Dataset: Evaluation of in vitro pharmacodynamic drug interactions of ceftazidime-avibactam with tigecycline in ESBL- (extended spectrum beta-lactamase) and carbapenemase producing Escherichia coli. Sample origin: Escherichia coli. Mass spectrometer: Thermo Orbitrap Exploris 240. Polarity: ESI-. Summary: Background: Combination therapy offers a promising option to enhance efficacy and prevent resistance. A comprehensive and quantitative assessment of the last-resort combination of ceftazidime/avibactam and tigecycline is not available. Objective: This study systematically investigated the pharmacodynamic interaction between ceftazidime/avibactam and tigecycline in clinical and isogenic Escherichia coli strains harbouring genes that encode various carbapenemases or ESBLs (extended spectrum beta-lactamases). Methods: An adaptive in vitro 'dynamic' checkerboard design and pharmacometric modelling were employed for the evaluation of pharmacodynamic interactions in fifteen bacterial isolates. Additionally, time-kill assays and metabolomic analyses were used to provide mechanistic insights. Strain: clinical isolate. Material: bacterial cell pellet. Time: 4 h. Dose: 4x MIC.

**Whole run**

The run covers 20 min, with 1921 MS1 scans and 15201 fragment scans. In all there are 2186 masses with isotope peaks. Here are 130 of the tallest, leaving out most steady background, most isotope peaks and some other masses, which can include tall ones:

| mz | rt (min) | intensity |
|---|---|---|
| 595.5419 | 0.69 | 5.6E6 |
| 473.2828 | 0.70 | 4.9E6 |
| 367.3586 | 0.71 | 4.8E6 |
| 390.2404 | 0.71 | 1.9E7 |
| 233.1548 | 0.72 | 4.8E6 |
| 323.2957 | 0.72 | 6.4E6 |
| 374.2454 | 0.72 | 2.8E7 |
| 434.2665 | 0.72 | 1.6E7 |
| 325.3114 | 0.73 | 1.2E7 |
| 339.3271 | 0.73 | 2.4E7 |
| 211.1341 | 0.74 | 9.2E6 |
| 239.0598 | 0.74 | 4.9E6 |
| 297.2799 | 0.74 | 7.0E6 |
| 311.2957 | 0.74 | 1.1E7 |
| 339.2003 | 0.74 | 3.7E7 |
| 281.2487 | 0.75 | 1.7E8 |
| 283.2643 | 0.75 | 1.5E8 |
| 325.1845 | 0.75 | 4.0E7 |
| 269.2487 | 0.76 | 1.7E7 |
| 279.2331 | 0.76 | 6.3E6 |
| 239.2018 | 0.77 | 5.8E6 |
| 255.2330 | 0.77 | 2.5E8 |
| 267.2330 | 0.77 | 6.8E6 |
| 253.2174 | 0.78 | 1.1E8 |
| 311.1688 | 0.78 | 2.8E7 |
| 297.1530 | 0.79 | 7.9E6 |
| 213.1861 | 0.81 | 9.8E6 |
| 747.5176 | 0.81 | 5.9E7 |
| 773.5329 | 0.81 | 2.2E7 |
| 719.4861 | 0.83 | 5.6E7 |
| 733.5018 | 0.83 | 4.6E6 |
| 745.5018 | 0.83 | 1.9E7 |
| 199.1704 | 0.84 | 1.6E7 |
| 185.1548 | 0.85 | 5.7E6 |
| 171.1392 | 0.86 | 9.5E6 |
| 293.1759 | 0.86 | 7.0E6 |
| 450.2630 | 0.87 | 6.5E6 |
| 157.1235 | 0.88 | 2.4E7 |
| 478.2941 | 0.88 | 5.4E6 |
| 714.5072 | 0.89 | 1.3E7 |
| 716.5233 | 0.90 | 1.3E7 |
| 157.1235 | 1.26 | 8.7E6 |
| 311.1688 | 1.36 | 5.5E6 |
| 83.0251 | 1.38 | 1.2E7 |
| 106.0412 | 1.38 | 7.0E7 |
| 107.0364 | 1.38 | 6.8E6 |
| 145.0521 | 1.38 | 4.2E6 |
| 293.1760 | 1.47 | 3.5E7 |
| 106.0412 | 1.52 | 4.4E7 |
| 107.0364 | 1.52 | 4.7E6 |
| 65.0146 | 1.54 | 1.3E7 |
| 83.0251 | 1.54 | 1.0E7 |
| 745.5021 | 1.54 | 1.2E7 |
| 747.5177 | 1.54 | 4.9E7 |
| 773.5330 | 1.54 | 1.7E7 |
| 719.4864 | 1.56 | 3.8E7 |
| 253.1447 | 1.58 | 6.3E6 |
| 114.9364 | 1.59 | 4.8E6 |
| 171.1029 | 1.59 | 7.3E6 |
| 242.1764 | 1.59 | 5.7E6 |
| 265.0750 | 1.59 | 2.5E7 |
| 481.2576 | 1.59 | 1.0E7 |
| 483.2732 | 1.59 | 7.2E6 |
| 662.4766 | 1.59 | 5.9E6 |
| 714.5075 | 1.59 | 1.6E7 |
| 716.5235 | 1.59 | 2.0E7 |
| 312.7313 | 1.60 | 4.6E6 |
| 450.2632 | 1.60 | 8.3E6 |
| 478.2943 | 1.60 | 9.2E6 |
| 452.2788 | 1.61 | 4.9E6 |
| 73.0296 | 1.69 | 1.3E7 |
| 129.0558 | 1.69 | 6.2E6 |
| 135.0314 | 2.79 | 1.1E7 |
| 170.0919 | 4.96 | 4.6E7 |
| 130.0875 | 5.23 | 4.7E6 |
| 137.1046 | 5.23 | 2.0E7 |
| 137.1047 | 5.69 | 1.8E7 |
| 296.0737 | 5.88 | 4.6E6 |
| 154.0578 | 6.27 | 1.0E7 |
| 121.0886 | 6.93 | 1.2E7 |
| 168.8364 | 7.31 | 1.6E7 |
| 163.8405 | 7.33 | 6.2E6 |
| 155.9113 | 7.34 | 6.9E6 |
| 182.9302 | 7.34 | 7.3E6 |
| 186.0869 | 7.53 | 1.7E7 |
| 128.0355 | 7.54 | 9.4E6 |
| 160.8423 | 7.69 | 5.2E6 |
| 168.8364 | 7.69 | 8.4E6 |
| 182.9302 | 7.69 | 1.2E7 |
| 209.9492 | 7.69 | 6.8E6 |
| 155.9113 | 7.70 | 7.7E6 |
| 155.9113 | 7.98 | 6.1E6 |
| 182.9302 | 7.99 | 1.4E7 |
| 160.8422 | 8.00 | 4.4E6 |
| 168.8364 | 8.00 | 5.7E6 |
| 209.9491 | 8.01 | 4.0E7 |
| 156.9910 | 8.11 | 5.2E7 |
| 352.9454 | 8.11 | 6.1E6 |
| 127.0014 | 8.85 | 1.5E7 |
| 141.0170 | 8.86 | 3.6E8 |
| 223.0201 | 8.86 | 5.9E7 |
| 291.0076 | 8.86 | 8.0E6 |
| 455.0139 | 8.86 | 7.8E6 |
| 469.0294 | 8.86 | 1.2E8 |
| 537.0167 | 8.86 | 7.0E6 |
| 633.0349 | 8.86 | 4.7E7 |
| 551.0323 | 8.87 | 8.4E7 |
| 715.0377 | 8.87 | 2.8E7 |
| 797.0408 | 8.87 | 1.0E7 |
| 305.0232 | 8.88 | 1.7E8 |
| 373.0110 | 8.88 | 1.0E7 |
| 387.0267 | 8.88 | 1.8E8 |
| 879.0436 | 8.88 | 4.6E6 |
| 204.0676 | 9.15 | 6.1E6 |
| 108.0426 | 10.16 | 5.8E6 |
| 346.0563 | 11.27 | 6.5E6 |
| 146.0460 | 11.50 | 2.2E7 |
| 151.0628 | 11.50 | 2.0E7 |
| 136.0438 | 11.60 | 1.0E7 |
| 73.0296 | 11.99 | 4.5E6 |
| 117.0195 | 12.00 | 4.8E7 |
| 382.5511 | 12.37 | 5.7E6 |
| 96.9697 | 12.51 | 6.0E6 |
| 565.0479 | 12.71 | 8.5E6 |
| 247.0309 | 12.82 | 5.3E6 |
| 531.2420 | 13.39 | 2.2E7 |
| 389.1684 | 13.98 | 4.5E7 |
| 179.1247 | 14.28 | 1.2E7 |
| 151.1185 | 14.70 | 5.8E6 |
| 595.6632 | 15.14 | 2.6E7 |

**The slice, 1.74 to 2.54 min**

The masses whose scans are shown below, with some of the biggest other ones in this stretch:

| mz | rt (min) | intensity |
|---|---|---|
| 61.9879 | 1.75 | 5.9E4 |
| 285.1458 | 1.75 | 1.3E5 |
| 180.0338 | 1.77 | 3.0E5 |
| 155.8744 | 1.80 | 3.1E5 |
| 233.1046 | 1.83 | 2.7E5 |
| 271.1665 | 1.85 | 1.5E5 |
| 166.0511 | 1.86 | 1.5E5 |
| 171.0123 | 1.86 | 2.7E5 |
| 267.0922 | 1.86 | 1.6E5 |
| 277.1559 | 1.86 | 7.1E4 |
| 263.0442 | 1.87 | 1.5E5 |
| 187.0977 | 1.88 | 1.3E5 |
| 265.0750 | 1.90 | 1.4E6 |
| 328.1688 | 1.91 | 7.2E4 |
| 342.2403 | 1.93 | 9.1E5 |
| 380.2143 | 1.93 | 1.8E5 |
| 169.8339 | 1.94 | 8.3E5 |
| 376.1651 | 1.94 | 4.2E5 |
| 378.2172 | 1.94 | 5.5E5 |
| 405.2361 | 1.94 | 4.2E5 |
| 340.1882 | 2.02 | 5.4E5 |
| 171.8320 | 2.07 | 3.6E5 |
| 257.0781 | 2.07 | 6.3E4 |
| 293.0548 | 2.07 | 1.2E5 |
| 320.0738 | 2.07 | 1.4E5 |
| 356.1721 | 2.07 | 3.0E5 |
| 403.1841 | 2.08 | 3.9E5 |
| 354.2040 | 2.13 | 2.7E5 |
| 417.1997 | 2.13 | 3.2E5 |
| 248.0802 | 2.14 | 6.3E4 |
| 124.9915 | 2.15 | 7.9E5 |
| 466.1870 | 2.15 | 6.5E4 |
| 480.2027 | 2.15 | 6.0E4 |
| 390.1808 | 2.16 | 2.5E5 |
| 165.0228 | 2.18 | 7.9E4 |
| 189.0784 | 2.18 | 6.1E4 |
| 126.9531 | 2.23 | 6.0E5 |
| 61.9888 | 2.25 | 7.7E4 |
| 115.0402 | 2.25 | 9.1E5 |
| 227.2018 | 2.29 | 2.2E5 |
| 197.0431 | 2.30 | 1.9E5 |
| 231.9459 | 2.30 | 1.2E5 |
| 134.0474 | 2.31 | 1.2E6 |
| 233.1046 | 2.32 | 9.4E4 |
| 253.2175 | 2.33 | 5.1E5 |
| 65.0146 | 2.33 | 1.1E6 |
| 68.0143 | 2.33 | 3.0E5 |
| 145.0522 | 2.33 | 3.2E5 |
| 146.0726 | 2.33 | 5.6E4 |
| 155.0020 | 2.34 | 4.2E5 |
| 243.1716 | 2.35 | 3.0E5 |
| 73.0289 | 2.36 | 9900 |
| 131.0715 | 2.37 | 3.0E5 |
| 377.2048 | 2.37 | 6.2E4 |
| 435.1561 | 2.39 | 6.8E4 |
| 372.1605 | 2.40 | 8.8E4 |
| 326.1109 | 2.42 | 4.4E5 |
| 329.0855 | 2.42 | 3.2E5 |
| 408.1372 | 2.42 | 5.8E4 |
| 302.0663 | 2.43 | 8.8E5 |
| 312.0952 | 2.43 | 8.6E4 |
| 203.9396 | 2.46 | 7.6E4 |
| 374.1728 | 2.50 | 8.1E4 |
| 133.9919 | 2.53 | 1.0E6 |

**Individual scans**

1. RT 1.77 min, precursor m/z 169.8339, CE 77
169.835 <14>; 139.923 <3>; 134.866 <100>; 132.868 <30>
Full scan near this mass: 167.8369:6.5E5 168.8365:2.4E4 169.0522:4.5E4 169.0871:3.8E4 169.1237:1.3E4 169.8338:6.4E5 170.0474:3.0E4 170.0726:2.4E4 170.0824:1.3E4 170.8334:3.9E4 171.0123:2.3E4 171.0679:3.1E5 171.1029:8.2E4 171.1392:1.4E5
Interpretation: Likely inorganic or metal-containing ion. This scan alone may not settle the call. Estimated probability 0.78.

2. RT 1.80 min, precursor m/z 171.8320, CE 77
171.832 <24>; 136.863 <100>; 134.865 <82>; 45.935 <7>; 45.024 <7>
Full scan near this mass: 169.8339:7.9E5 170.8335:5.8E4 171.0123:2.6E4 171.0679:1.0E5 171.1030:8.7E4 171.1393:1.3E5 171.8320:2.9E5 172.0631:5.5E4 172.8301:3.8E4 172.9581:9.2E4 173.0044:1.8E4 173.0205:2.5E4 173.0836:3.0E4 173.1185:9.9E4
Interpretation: Likely inorganic or metal-containing ion. Estimated probability 0.65.

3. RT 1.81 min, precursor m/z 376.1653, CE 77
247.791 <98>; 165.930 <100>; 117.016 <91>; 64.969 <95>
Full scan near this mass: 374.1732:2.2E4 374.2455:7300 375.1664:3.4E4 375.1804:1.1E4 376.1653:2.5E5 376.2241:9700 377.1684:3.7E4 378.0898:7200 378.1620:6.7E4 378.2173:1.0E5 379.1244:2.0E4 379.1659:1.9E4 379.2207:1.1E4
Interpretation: The ion is C16H27ClN3O5-. Another ion of the same compound would help confirm this. Some main peaks are unassigned, so the spectrum may be mixed.

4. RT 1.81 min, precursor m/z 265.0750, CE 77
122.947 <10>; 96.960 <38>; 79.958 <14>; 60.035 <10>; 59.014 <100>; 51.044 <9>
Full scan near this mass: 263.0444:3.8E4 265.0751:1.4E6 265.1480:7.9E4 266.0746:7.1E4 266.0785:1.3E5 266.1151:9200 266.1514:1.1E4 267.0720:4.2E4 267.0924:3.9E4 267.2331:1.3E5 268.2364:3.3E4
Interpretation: C10H17O6S-; most likely C10H18O6S as [M-H]-. No structure assigned. This scan alone may not settle the call. Estimated probability 0.79.
Peak assignments: m/z 59.014 C2H3O2-; m/z 96.960 HO4S-

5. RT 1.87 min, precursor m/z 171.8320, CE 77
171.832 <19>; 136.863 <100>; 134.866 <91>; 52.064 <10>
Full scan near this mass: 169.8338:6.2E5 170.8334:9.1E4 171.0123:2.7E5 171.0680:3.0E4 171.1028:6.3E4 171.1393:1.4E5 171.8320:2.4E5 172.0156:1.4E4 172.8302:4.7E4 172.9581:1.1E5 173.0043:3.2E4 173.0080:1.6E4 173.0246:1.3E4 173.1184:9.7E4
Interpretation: Likely inorganic or metal-containing ion. This scan alone may not settle the call. Estimated probability 0.78.

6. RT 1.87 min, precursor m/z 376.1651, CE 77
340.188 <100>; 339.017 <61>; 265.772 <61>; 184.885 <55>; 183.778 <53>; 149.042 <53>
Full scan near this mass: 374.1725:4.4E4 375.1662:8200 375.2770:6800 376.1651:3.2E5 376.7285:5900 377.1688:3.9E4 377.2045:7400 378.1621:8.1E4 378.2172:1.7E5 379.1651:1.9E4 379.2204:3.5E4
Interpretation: The ion is C16H27ClN3O5-. Another ion of the same compound would help confirm this. Some main peaks are unassigned, so the spectrum may be mixed.

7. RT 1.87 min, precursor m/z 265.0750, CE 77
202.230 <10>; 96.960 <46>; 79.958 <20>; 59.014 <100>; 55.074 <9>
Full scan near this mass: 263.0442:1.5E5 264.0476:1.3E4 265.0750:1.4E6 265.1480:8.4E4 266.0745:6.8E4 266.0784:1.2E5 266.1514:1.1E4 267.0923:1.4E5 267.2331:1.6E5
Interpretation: Best ion formula, uncertain: C10H17O6S-. This scan alone may not settle the call. Estimated probability 0.87.
Peak assignments: m/z 59.014 C2H3O2-; m/z 96.960 HO4S-

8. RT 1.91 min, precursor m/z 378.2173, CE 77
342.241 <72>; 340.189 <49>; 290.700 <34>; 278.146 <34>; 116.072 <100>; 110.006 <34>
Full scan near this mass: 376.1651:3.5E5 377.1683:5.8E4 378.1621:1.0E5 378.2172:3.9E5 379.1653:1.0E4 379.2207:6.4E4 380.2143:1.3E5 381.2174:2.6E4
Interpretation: C17H33ClN3O4-; most likely C17H33N3O4 as [M+Cl]-. No structure assigned. This scan alone may not settle the call. Estimated probability 0.89.
Peak assignments: m/z 116.072 C5H10NO2-; m/z 342.241 C17H32N3O4- (loss of HCl)

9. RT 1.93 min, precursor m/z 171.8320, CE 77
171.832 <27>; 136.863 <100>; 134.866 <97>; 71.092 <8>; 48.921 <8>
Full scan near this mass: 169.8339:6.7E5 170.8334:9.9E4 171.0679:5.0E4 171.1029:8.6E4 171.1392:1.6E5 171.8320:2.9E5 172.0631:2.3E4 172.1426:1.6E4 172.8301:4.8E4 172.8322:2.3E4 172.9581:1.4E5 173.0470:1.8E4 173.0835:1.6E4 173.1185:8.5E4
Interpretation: Likely inorganic or metal-containing ion. Estimated probability 0.65.

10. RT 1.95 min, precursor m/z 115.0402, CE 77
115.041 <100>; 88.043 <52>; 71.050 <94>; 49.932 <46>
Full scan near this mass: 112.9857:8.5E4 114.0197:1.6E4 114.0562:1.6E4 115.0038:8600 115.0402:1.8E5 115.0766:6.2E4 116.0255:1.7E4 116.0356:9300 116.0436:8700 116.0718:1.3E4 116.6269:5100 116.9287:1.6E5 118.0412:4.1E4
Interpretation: C5H7O3-; most likely C5H8O3 as [M-H]-. No structure assigned.

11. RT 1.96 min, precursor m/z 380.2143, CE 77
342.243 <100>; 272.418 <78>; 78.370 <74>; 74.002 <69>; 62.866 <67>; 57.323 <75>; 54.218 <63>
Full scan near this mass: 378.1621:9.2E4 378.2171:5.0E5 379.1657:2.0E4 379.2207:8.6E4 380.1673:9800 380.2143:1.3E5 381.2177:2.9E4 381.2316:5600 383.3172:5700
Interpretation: Best ion formula, uncertain: C17H33ClN3O4-. What was isolated is the M+2 isotope of that ion.

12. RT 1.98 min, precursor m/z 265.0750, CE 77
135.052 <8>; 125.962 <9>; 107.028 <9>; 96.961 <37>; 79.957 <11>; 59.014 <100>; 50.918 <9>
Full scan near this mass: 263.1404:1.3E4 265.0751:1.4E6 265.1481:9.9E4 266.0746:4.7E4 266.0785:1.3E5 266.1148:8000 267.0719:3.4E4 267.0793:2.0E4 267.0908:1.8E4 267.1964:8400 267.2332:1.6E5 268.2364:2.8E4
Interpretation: C10H17O6S-; most likely C10H18O6S as [M-H]-. No structure assigned. This scan alone may not settle the call. Estimated probability 0.74.
Peak assignments: m/z 59.014 C2H3O2-; m/z 96.961 HO4S-

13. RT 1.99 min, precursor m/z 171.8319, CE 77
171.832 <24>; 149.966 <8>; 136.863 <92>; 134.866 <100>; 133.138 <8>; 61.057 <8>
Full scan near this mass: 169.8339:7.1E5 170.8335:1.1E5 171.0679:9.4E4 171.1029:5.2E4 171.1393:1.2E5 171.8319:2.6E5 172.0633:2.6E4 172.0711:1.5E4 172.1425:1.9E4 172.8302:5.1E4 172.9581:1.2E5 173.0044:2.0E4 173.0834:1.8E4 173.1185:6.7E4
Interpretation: Likely inorganic or metal-containing ion. Estimated probability 0.65.

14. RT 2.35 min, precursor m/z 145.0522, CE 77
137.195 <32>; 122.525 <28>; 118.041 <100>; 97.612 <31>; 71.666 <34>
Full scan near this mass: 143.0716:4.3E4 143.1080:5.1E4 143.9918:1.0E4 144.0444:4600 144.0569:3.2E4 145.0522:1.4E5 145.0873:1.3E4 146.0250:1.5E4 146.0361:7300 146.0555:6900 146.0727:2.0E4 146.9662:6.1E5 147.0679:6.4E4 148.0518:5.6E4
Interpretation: The ion is C7H5N4-. This scan alone may not settle the call. Some main peaks are unassigned, so the spectrum may be mixed.

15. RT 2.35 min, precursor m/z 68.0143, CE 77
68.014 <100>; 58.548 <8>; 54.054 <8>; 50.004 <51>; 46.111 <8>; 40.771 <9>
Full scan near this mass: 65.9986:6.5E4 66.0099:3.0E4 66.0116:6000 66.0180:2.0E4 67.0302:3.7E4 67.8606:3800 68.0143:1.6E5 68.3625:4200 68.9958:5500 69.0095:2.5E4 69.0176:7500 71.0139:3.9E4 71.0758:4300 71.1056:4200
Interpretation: C3H2NO-; most likely C3H3NO as [M-H]-. No structure assigned. Estimated probability 0.91.
Peak assignments: m/z 50.004 C3N- (loss of H2O); m/z 68.014 C3H2NO- precursor

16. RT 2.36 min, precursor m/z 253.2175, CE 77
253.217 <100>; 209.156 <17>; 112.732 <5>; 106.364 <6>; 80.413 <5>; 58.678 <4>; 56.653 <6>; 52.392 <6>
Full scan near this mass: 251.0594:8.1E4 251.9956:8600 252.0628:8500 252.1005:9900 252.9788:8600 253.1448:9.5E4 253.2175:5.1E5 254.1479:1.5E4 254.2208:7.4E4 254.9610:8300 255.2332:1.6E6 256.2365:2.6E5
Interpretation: The ion is C16H29O2-. This scan alone may not settle the call.

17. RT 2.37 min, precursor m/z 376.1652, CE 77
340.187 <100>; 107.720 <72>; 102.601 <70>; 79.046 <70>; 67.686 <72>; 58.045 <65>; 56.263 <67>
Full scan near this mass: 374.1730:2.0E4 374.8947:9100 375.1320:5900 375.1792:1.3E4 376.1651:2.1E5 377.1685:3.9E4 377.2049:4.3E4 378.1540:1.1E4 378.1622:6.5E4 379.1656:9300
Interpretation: The ion is C16H27ClN3O5-. Another ion of the same compound would help confirm this. Some main peaks are unassigned, so the spectrum may be mixed.

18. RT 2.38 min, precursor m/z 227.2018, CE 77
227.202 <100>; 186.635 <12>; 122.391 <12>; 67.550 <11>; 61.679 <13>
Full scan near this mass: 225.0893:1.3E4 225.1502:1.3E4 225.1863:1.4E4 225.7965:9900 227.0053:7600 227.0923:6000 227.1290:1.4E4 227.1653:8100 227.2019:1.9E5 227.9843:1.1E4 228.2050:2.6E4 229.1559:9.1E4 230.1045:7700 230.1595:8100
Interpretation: Best ion formula, uncertain: C14H27O2-. This scan alone may not settle the call.

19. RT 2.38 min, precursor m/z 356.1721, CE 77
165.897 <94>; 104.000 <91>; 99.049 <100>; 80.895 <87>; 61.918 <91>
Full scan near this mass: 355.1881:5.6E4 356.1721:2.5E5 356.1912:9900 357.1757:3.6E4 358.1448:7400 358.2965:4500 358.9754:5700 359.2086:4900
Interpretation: Best ion formula, uncertain: C17H26NO7-. This scan alone may not settle the call. Some main peaks are unassigned, so the spectrum may be mixed.

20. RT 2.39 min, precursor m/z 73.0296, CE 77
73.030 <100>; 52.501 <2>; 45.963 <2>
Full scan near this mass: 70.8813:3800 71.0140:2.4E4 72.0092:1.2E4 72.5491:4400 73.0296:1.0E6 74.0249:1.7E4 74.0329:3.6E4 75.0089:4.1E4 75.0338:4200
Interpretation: The ion is C3H5O2-. This scan alone may not settle the call.

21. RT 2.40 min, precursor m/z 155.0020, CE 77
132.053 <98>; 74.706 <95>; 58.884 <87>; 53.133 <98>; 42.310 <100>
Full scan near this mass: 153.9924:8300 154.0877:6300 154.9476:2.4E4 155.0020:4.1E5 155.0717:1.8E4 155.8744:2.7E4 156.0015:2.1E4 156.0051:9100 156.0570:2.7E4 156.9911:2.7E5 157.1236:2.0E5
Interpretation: Best ion formula, uncertain: C3H7O5S-. This scan alone may not settle the call. Some main peaks are unassigned, so the spectrum may be mixed.

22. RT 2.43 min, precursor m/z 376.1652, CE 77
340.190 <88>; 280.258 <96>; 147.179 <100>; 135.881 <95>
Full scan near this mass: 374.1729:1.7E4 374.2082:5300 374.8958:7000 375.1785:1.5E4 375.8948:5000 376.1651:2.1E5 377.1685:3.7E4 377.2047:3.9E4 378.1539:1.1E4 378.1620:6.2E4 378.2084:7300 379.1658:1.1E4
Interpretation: The ion is C16H27ClN3O5-. Another ion of the same compound would help confirm this. Some main peaks are unassigned, so the spectrum may be mixed.

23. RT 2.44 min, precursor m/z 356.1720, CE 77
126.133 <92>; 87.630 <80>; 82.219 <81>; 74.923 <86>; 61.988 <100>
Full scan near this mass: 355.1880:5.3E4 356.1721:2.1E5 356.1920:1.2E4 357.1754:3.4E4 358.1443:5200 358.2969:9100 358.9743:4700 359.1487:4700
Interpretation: Best ion formula, uncertain: C17H26NO7-. Some main peaks are unassigned, so the spectrum may be mixed.

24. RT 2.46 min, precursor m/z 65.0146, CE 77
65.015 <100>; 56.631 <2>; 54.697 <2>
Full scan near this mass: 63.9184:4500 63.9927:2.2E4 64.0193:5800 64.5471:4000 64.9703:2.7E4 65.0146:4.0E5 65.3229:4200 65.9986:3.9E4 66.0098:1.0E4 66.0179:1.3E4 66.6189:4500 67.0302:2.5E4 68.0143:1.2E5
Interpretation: The ion is C3HN2-. This scan alone may not settle the call.

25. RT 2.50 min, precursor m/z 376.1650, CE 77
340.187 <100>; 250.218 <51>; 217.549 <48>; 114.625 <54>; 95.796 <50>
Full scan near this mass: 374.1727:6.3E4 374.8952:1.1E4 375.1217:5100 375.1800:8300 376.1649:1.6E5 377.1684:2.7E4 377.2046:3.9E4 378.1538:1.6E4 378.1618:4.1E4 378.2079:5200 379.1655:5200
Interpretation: The ion is C16H27ClN3O5-. Another ion of the same compound would help confirm this. Some main peaks are unassigned, so the spectrum may be mixed.

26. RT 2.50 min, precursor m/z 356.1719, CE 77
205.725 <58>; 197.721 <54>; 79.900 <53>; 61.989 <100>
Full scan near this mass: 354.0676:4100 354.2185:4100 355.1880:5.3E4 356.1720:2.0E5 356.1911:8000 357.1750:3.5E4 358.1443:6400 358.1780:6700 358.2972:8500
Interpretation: Best ion formula, uncertain: C17H26NO7-. This scan alone may not settle the call. Some main peaks are unassigned, so the spectrum may be mixed.

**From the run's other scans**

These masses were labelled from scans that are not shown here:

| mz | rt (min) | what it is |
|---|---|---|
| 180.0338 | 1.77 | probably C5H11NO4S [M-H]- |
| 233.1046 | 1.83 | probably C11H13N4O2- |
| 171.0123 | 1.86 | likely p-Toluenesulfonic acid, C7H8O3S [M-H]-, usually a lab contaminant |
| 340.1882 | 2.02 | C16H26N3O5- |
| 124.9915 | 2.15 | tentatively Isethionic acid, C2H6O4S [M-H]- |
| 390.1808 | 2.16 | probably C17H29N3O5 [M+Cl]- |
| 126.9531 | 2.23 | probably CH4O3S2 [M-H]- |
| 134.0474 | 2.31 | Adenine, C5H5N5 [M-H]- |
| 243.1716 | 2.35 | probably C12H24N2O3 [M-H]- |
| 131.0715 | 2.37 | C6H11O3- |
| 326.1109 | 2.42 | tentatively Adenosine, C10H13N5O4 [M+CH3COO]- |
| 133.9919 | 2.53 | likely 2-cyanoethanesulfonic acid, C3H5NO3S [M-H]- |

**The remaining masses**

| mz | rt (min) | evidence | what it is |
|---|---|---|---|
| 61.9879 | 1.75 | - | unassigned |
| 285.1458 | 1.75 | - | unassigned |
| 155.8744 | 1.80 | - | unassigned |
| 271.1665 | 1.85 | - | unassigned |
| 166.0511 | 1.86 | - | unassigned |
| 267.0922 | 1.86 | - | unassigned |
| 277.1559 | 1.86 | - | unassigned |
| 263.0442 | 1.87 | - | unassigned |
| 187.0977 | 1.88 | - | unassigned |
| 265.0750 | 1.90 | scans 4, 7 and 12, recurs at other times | probably C10H18O6S [M-H]- (perhaps background, or a peak's tail) |
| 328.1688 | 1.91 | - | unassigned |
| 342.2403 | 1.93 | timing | probably [M-H]- of the molecule that gives 378.2172 (C17H33N3O4) |
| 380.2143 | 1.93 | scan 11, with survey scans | probably an isotope peak of 378.2172 |
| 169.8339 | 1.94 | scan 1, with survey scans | probably an isotope peak of 167.8369 |
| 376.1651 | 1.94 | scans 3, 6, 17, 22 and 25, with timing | probably [M+Cl]- of the molecule that gives 340.1882 (C16H27N3O5) |
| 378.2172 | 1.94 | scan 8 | probably C17H33N3O4 [M+Cl]- |
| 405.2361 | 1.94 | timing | probably [M+NO3]- of the molecule that gives 378.2172 (C17H33N3O4) |
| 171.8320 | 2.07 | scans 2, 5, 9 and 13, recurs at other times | probably an inorganic or metal-containing ion (perhaps background, or a peak's tail) |
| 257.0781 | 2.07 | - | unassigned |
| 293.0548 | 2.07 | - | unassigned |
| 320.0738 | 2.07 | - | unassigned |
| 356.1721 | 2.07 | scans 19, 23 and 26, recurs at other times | tentatively C17H26NO7- (the spectrum may be mixed) (perhaps background, or a peak's tail) |
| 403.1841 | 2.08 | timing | probably [M+NO3]- of the molecule that gives 340.1882 (C16H27N3O5) |
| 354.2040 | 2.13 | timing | probably [M-H]- of the molecule that gives 390.1808 (C17H29N3O5) |
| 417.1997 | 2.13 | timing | probably [M+NO3]- of the molecule that gives 390.1808 (C17H29N3O5) |
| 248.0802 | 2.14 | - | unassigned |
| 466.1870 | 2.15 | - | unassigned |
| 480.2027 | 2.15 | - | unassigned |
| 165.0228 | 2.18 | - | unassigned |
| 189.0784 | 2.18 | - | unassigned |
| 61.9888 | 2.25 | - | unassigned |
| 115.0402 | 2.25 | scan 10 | probably C5H8O3 [M-H]- |
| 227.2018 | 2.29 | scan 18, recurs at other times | tentatively C14H27O2- (perhaps background, or a peak's tail) |
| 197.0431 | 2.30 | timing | probably [M+NO3]- of the molecule that gives 134.0474 (Adenine) |
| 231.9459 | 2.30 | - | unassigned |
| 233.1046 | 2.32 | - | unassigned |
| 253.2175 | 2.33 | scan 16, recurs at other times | probably C16H29O2- (perhaps background, or a peak's tail) |
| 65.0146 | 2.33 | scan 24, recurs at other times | probably C3HN2- (perhaps background, or a peak's tail) |
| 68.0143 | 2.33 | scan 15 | probably C3H3NO [M-H]- |
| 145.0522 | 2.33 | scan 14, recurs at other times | probably C7H5N4- (the spectrum may be mixed) (perhaps background, or a peak's tail) |
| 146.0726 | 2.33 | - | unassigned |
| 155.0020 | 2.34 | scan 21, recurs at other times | tentatively C3H7O5S- (the spectrum may be mixed) (perhaps background, or a peak's tail) |
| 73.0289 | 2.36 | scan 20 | probably C3H5O2- |
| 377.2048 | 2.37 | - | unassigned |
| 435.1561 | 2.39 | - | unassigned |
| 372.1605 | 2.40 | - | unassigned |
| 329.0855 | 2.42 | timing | probably [M+NO3]- of the molecule that gives 326.1109 (tentatively Adenosine) |
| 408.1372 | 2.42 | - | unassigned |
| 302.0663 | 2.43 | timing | probably [M+Cl]- of the molecule that gives 326.1109 (tentatively Adenosine) |
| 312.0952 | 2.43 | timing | probably [M+HCOO]- of the molecule that gives 326.1109 (tentatively Adenosine) |
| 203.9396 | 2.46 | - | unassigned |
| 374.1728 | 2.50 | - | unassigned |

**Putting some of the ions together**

- At 1.94 min, 3 masses probably come from one molecule, C17H33N3O4: 378.2172 [M+Cl]-, 342.2403 [M-H]- and 405.2361 [M+NO3]-.
- At 2.02 min, 3 masses probably come from one molecule, C16H27N3O5: 340.1882 [M-H]-, 376.1651 [M+Cl]- and 403.1841 [M+NO3]-.
- At 2.16 min, 3 masses probably come from one molecule, C17H29N3O5: 390.1808 [M+Cl]-, 354.2040 [M-H]- and 417.1997 [M+NO3]-.
- At 2.31 min, 2 masses probably come from one molecule, Adenine (C5H5N5): 134.0474 [M-H]- and 197.0431 [M+NO3]-.
- At 2.42 min, 4 masses probably come from one molecule, tentatively Adenosine (C10H13N5O4): 326.1109 [M+CH3COO]-, 312.0952 [M+HCOO]-, 302.0663 [M+Cl]- and 329.0855 [M+NO3]-.